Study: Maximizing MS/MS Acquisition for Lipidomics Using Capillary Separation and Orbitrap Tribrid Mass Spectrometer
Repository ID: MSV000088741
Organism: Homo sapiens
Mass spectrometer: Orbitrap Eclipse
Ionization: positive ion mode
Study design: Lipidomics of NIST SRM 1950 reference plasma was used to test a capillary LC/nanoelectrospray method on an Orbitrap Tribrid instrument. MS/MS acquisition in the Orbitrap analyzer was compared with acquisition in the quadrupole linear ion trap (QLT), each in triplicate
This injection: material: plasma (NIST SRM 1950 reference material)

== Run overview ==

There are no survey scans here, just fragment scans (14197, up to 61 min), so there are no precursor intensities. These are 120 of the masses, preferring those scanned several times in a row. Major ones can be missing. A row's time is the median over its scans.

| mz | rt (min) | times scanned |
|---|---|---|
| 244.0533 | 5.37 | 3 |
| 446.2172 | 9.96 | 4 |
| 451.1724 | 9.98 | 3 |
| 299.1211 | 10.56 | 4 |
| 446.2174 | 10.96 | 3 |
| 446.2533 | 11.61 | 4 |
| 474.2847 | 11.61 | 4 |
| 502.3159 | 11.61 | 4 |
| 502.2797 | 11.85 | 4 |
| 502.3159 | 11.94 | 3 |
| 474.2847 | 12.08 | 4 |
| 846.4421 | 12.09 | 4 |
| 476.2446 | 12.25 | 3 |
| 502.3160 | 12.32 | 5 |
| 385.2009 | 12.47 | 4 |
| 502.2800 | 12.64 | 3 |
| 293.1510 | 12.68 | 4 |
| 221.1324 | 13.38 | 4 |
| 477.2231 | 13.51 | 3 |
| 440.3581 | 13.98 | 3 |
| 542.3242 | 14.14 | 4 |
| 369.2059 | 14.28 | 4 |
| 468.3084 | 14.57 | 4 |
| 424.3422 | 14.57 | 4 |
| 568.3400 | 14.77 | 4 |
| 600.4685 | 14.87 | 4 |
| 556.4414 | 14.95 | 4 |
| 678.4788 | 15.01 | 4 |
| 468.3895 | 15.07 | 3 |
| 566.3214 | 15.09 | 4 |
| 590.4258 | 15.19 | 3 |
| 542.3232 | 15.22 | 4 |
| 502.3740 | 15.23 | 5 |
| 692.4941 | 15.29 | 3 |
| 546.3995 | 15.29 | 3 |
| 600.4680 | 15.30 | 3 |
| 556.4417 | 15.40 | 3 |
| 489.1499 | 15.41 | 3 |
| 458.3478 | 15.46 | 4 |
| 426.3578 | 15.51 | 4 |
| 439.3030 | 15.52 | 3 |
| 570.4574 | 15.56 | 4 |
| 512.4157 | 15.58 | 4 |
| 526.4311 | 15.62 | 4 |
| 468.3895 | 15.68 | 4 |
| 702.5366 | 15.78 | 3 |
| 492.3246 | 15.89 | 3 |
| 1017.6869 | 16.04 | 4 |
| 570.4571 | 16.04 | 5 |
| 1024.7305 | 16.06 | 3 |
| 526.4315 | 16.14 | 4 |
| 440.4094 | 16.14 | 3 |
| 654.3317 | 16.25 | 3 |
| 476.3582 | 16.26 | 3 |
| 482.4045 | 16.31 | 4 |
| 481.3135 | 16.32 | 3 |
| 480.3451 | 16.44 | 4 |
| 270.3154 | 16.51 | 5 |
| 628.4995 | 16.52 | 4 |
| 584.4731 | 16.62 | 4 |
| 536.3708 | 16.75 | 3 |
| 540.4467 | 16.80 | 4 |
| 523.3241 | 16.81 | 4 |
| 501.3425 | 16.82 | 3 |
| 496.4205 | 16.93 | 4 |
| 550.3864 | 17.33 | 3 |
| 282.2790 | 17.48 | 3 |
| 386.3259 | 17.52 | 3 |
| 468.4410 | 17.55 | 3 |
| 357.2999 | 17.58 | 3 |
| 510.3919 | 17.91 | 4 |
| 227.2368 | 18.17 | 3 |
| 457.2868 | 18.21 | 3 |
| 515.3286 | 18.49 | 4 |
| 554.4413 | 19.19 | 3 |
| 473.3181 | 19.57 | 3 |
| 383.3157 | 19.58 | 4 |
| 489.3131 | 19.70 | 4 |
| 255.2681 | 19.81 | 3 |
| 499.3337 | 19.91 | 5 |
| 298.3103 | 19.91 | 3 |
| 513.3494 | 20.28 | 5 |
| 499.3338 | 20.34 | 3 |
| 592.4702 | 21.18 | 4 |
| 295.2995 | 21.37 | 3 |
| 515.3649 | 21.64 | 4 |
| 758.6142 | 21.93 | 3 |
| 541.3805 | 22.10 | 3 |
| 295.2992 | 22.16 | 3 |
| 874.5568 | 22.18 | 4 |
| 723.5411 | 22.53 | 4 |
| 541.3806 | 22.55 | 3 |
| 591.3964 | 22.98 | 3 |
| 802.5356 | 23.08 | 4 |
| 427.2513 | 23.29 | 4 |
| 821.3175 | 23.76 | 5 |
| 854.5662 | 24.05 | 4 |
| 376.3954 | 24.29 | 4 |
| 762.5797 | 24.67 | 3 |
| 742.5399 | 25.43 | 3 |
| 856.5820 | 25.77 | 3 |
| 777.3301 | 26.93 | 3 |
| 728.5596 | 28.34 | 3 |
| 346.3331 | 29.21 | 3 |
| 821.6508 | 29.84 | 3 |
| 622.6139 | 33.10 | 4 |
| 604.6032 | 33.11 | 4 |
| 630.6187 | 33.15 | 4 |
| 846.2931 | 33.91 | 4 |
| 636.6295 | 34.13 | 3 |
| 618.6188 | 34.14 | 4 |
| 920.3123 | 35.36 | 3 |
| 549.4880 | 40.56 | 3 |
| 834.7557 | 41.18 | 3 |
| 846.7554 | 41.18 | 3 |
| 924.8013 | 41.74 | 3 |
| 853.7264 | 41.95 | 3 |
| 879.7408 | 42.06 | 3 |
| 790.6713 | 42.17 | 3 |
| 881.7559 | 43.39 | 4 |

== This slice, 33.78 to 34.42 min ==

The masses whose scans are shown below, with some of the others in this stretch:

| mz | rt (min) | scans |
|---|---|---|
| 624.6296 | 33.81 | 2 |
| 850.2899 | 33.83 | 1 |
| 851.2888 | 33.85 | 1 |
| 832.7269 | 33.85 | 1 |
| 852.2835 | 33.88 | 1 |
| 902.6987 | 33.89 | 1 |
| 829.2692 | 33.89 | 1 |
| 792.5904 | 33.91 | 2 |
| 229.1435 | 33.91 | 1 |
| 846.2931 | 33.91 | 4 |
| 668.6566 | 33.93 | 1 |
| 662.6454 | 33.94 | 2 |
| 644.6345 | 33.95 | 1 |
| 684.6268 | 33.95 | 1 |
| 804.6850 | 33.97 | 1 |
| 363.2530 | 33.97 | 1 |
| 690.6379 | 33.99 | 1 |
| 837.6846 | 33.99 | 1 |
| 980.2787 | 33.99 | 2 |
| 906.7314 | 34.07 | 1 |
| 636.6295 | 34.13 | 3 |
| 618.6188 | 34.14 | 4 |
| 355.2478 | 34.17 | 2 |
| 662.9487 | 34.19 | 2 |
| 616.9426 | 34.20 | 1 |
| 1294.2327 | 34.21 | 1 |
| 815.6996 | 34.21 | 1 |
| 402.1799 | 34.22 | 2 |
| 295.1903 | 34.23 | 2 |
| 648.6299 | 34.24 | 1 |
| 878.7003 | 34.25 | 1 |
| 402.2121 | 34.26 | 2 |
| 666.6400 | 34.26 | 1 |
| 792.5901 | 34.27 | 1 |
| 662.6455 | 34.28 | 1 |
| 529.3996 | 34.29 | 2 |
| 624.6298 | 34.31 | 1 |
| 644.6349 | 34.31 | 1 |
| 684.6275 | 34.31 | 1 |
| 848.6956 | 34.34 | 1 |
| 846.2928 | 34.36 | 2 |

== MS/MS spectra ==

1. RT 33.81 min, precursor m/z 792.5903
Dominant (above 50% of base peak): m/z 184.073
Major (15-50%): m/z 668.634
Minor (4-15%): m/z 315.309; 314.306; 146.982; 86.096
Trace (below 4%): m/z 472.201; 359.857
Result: Ion C46H83NO7P+, likely [M+H]+ of C46H82NO7P; structure open. Likely class: Glycerophospholipids.
Annotated peaks:
- 668.634 C45H82NO2+ (loss of CHO5P)
- 184.073 C5H15NO4P+
- 86.096 C5H12N+

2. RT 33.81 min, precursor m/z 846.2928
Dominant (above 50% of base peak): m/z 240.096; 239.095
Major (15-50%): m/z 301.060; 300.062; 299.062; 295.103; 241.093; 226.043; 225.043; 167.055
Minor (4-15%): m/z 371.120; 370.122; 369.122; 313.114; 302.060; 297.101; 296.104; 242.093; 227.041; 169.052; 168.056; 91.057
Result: Likely siloxane background ion.

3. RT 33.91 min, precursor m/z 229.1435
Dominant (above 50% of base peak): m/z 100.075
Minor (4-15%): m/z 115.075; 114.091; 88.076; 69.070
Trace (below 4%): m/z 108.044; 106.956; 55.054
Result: Fragments with one fitting formula: 69.070 C5H9+.

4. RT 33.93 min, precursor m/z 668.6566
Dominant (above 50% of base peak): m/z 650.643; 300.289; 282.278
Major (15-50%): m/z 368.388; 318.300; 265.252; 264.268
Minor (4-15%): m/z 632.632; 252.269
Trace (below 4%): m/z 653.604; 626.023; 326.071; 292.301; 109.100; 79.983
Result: Probably Cer 42:0;O3, C42H85NO4, as [M+H]+.
Annotated peaks:
- 650.643 C42H84NO3+ (loss of H2O)
- 632.632 C42H82NO2+ (loss of 2 H2O)
- 368.388 C24H50NO+
- 318.300 C18H40NO3+
- 300.289 C18H38NO2+
- 282.278 C18H36NO+
- 265.252 C18H33O+
- 264.268 C18H34N+

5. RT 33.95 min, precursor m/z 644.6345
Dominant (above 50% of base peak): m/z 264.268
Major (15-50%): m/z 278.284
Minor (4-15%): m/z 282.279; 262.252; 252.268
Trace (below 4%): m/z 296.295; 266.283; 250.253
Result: Fragments are those of a ceramide. Mass fits Cer 18:1;O2/25:1, C43H83NO3, as [M+H-H2O]+.
Annotated peaks:
- 282.279 C18H36NO+
- 278.284 C19H36N+
- 264.268 C18H34N+
- 262.252 C18H32N+
- 252.268 C17H34N+

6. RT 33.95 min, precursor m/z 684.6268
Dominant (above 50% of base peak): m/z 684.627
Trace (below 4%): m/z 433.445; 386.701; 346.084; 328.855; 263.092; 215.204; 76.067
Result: Composition C43H83NNaO3+; not identified further. Another ion of the same compound would help confirm this.

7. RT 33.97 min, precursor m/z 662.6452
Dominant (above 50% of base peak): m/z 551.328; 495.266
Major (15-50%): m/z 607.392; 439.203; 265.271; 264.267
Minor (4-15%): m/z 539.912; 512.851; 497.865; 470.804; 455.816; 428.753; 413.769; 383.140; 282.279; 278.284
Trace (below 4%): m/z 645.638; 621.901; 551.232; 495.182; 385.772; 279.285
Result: Appears at about the same time as scan 5, and together they fit one molecule, C43H83NO3, as [M+H-H2O]+ there and [M+H]+ here. So this ion is probably C43H84NO3+.

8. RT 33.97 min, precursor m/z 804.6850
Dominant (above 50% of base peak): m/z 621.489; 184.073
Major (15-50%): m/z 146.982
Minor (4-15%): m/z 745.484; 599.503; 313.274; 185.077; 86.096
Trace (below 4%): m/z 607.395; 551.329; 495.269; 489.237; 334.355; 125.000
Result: Ion C46H95NO7P+, likely [M+H]+ of C46H94NO7P; structure open. A better scan would help confirm this.
Annotated peaks:
- 184.073 C5H15NO4P+
- 86.096 C5H12N+

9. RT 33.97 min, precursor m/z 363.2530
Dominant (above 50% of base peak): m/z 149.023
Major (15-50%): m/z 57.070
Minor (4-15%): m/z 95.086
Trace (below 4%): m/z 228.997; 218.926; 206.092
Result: Tentatively Diheptyl phthalate, CCCCCCCOC(=O)c1ccccc1C(=O)OCCCCCCC or a related isomer (C22H34O4, [M+H]+). Likely class: Benzene and substituted derivatives.
Annotated peaks:
- 149.023 C8H5O3+
- 95.086 C7H11+
- 57.070 C4H9+

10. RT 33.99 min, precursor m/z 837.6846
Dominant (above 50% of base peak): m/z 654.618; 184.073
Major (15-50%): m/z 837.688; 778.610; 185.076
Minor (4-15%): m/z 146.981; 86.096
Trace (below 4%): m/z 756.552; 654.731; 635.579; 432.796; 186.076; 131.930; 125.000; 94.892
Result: Composition C47H95N2NaO6P+; not identified further. Likely class: Sphingolipids.
Annotated peaks:
- 837.688 precursor
- 654.618 C44H80NO2+
- 146.981 C2H5NaO4P+
- 86.096 C5H12N+

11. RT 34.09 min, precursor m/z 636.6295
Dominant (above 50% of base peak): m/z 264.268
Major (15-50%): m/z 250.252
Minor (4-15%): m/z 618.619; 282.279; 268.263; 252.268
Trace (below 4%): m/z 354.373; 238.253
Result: Cer 18:1;O2/23:0, C41H81NO3, [M+H]+; ceramide by its class-specific fragments.
Annotated peaks:
- 618.619 C41H80NO2+ (loss of H2O)
- 282.279 C18H36NO+
- 268.263 C17H34NO+
- 264.268 C18H34N+
- 252.268 C17H34N+
- 250.252 C17H32N+

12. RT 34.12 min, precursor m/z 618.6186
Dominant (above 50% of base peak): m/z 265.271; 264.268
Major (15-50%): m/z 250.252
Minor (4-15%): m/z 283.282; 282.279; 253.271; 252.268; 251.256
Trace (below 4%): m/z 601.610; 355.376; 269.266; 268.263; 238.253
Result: Comes out with scan 11, and the two masses fit one molecule, C41H81NO3, as [M+H]+ there and [M+H-H2O]+ here. Lipid: Cer 18:1;O2/23:0 (C41H81NO3, [M+H-H2O]+). Double-bond positions are not determined.
Annotated peaks:
- 282.279 C18H36NO+
- 264.268 C18H34N+
- 252.268 C17H34N+
- 250.252 C17H32N+

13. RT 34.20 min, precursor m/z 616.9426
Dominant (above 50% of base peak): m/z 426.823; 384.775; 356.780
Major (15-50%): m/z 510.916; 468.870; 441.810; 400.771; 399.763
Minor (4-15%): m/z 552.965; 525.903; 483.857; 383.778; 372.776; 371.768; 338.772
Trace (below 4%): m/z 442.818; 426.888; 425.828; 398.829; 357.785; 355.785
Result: Likely inorganic or metal-containing ion.

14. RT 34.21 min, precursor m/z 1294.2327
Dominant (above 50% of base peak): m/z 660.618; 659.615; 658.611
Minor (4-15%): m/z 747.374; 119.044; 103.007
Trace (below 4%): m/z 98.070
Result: Elutes with scan 11, and together they fit one molecule, C41H81NO3, as [M+H]+ there and [2M+Na]+ here. So this ion is probably C82H162N2NaO6+.

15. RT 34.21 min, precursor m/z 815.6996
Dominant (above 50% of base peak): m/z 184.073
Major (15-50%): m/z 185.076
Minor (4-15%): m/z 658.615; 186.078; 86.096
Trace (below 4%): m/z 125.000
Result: [M+H]+ of SM 42:1;O2, C47H95N2O6P (rule-based lipid annotation).
Annotated peaks:
- 184.073 C5H15NO4P+
- 86.096 C5H12N+

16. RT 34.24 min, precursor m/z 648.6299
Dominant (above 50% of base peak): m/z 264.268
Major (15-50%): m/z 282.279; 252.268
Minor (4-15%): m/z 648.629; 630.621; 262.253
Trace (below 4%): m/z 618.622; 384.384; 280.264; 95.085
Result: Level 3: Cer 18:1;O2/24:1 | C42H81NO3 | [M+H]+.
Annotated peaks:
- 648.629 precursor
- 282.279 C18H36NO+
- 264.268 C18H34N+
- 262.253 C18H32N+
- 252.268 C17H34N+

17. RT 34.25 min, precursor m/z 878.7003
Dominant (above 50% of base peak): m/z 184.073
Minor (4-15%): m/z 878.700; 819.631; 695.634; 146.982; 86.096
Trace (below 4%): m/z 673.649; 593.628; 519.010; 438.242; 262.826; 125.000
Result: Probably PC O-44:5, C52H96NO7P, as [M+H]+. A better scan would help confirm this.
Annotated peaks:
- 878.700 precursor
- 695.634 C47H83O3+ (loss of C5H14NO4P)
- 184.073 C5H15NO4P+
- 86.096 C5H12N+

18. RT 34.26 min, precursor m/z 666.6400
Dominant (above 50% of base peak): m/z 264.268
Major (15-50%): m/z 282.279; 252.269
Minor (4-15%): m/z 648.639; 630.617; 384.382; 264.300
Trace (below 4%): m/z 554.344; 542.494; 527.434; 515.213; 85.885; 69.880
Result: A weak lead: Cer 42:1;O3, C42H83NO4, [M+H]+.
Annotated peaks:
- 630.617 C42H80NO2+ (loss of 2 H2O)
- 384.382 C24H50NO2+
- 282.279 C18H36NO+
- 264.268 C18H34N+
- 252.269 C17H34N+

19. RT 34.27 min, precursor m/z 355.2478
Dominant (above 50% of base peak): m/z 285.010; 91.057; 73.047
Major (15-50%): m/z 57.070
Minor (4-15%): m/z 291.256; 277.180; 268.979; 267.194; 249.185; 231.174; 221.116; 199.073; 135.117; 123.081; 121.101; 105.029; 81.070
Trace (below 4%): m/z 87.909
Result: Likely siloxane background ion.

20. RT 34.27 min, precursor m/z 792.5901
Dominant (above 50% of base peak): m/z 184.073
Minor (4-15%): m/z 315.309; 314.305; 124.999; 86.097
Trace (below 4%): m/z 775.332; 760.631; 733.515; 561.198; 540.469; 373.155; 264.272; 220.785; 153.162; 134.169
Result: Ion C46H83NO7P+, likely [M+H]+ of C46H82NO7P; structure open. Likely class: Glycerophospholipids.
Annotated peaks:
- 314.305 C19H40NO2+
- 184.073 C5H15NO4P+
- 124.999 C2H6O4P+
- 86.097 C5H12N+

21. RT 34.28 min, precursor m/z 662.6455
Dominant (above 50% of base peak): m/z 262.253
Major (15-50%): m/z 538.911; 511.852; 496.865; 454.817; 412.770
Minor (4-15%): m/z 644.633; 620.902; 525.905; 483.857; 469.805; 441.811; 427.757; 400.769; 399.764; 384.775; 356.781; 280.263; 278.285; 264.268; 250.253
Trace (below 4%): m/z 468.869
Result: A weak lead: Cer 43:2;O2, C43H83NO3, [M+H]+. Some main peaks are unassigned, so the spectrum may be mixed.

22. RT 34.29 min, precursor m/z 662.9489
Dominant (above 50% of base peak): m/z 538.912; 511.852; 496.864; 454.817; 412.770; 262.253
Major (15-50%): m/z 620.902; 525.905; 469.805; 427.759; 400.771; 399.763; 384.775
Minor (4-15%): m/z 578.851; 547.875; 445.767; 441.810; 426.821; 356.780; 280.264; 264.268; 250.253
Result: Likely inorganic or metal-containing ion.

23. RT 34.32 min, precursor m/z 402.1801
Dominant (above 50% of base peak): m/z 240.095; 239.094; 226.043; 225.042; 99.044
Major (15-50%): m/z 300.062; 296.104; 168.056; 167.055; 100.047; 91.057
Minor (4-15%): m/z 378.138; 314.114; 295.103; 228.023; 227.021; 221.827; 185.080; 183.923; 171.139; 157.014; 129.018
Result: Fragments with one fitting formula: 129.018 C5H5O4+, 99.044 C5H7O2+.

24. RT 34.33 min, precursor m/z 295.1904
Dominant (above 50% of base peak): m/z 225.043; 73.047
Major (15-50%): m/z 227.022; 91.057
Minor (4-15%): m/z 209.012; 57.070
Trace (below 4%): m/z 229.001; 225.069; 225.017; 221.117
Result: Likely siloxane background ion.

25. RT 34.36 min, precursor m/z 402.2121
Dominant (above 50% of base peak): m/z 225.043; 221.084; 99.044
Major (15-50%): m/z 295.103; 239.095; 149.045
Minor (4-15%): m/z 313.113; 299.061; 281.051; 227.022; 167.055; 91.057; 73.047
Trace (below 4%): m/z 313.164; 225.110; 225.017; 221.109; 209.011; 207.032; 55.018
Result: Likely siloxane background ion.

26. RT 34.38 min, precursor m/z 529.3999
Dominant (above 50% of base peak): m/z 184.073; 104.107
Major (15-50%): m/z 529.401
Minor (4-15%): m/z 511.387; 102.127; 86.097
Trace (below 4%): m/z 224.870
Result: Formula candidates: C32H53N2O4+, score 0.88. Under C32H53N2O4+: assigned ions: 511.387 C32H51N2O3+, 104.107 C5H14NO+, 102.127 C6H16N+, 86.097 C5H12N+.

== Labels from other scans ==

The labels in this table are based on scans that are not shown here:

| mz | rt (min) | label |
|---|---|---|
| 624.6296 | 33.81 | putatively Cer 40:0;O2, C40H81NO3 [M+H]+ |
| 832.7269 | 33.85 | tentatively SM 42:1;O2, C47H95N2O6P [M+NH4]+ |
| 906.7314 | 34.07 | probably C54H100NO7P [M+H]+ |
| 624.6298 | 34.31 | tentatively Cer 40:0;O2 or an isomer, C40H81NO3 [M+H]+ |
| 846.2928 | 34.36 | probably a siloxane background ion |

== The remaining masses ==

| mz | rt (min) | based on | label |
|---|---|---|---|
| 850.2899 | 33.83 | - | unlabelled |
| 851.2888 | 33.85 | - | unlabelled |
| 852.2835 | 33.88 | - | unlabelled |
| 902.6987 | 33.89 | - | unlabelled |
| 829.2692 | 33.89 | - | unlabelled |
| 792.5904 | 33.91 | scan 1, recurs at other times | probably C46H82NO7P [M+H]+ (perhaps background, or a peak's tail) |
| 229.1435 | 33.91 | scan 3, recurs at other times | unlabelled (perhaps background, or a peak's tail) |
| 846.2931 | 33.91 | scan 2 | probably a siloxane background ion |
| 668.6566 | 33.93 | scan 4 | likely Cer 42:0;O3, C42H85NO4 [M+H]+ |
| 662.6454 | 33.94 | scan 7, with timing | probably [M+H]+ of the molecule that gives 644.6345 (Cer 18:1;O2/25:1) |
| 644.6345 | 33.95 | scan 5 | Cer 18:1;O2/25:1, C43H83NO3 [M+H-H2O]+ |
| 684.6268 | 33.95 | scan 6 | probably C43H83NNaO3+ |
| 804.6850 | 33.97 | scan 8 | probably C46H94NO7P [M+H]+ |
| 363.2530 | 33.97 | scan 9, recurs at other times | tentatively Diheptyl phthalate or an isomer, C22H34O4 [M+H]+, usually a lab contaminant (perhaps background, or a peak's tail) |
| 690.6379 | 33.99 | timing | probably [M+Na]+ of the molecule that gives 668.6566 (likely Cer 42:0;O3) |
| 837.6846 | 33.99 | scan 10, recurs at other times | C47H95N2NaO6P+ (perhaps background, or a peak's tail) |
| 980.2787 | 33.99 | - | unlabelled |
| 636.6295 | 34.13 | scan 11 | Cer 18:1;O2/23:0, C41H81NO3 [M+H]+ |
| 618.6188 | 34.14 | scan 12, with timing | probably [M+H-H2O]+ of the molecule that gives 636.6295 (Cer 18:1;O2/23:0) |
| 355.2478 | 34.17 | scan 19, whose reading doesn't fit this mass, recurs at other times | unlabelled (perhaps background, or a peak's tail) |
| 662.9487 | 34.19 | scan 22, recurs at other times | probably an inorganic or metal-containing ion (perhaps background, or a peak's tail) |
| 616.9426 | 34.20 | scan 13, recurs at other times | probably an inorganic or metal-containing ion (perhaps background, or a peak's tail) |
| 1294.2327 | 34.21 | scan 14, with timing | probably [2M+Na]+ of the molecule that gives 636.6295 (Cer 18:1;O2/23:0) |
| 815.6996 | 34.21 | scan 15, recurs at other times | SM 42:1;O2, C47H95N2O6P [M+H]+ (perhaps background, or a peak's tail) |
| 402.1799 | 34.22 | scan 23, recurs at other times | unlabelled (perhaps background, or a peak's tail) |
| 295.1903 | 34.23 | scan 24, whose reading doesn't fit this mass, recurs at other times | unlabelled (perhaps background, or a peak's tail) |
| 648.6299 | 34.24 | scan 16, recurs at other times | Cer 18:1;O2/24:1, C42H81NO3 [M+H]+ (perhaps background, or a peak's tail) |
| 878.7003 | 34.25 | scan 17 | likely PC O-44:5, C52H96NO7P [M+H]+ |
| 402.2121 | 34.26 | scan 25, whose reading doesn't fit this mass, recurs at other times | unlabelled (perhaps background, or a peak's tail) |
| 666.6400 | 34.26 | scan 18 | tentatively Cer 42:1;O3, C42H83NO4 [M+H]+ |
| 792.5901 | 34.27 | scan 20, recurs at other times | probably C46H82NO7P [M+H]+ (perhaps background, or a peak's tail) |
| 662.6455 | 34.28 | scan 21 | tentatively Cer 43:2;O2, C43H83NO3 [M+H]+ (the spectrum may be mixed) |
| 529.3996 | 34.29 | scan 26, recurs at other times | unlabelled (perhaps background, or a peak's tail) |
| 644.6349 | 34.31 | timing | probably [M+H-H2O]+ of the molecule that gives 662.6455 (tentatively Cer 43:2;O2) |
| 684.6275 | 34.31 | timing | probably [M+Na]+ of the molecule that gives 662.6455 (tentatively Cer 43:2;O2) |
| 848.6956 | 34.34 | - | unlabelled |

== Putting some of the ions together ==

- At 33.93 min, 2 masses probably come from one molecule, likely Cer 42:0;O3 (C42H85NO4): 668.6566 [M+H]+ and 690.6379 [M+Na]+.
- At 33.95 min, 2 masses probably come from one molecule, Cer 18:1;O2/25:1 (C43H83NO3): 644.6345 [M+H-H2O]+ and 662.6454 [M+H]+.
- At 34.13 min, 3 masses probably come from one molecule, Cer 18:1;O2/23:0 (C41H81NO3): 636.6295 [M+H]+, 618.6188 [M+H-H2O]+ and 1294.2327 [2M+Na]+.
- At 34.28 min, 3 masses probably come from one molecule, tentatively Cer 43:2;O2 (C43H83NO3): 662.6455 [M+H]+, 684.6275 [M+Na]+ and 644.6349 [M+H-H2O]+.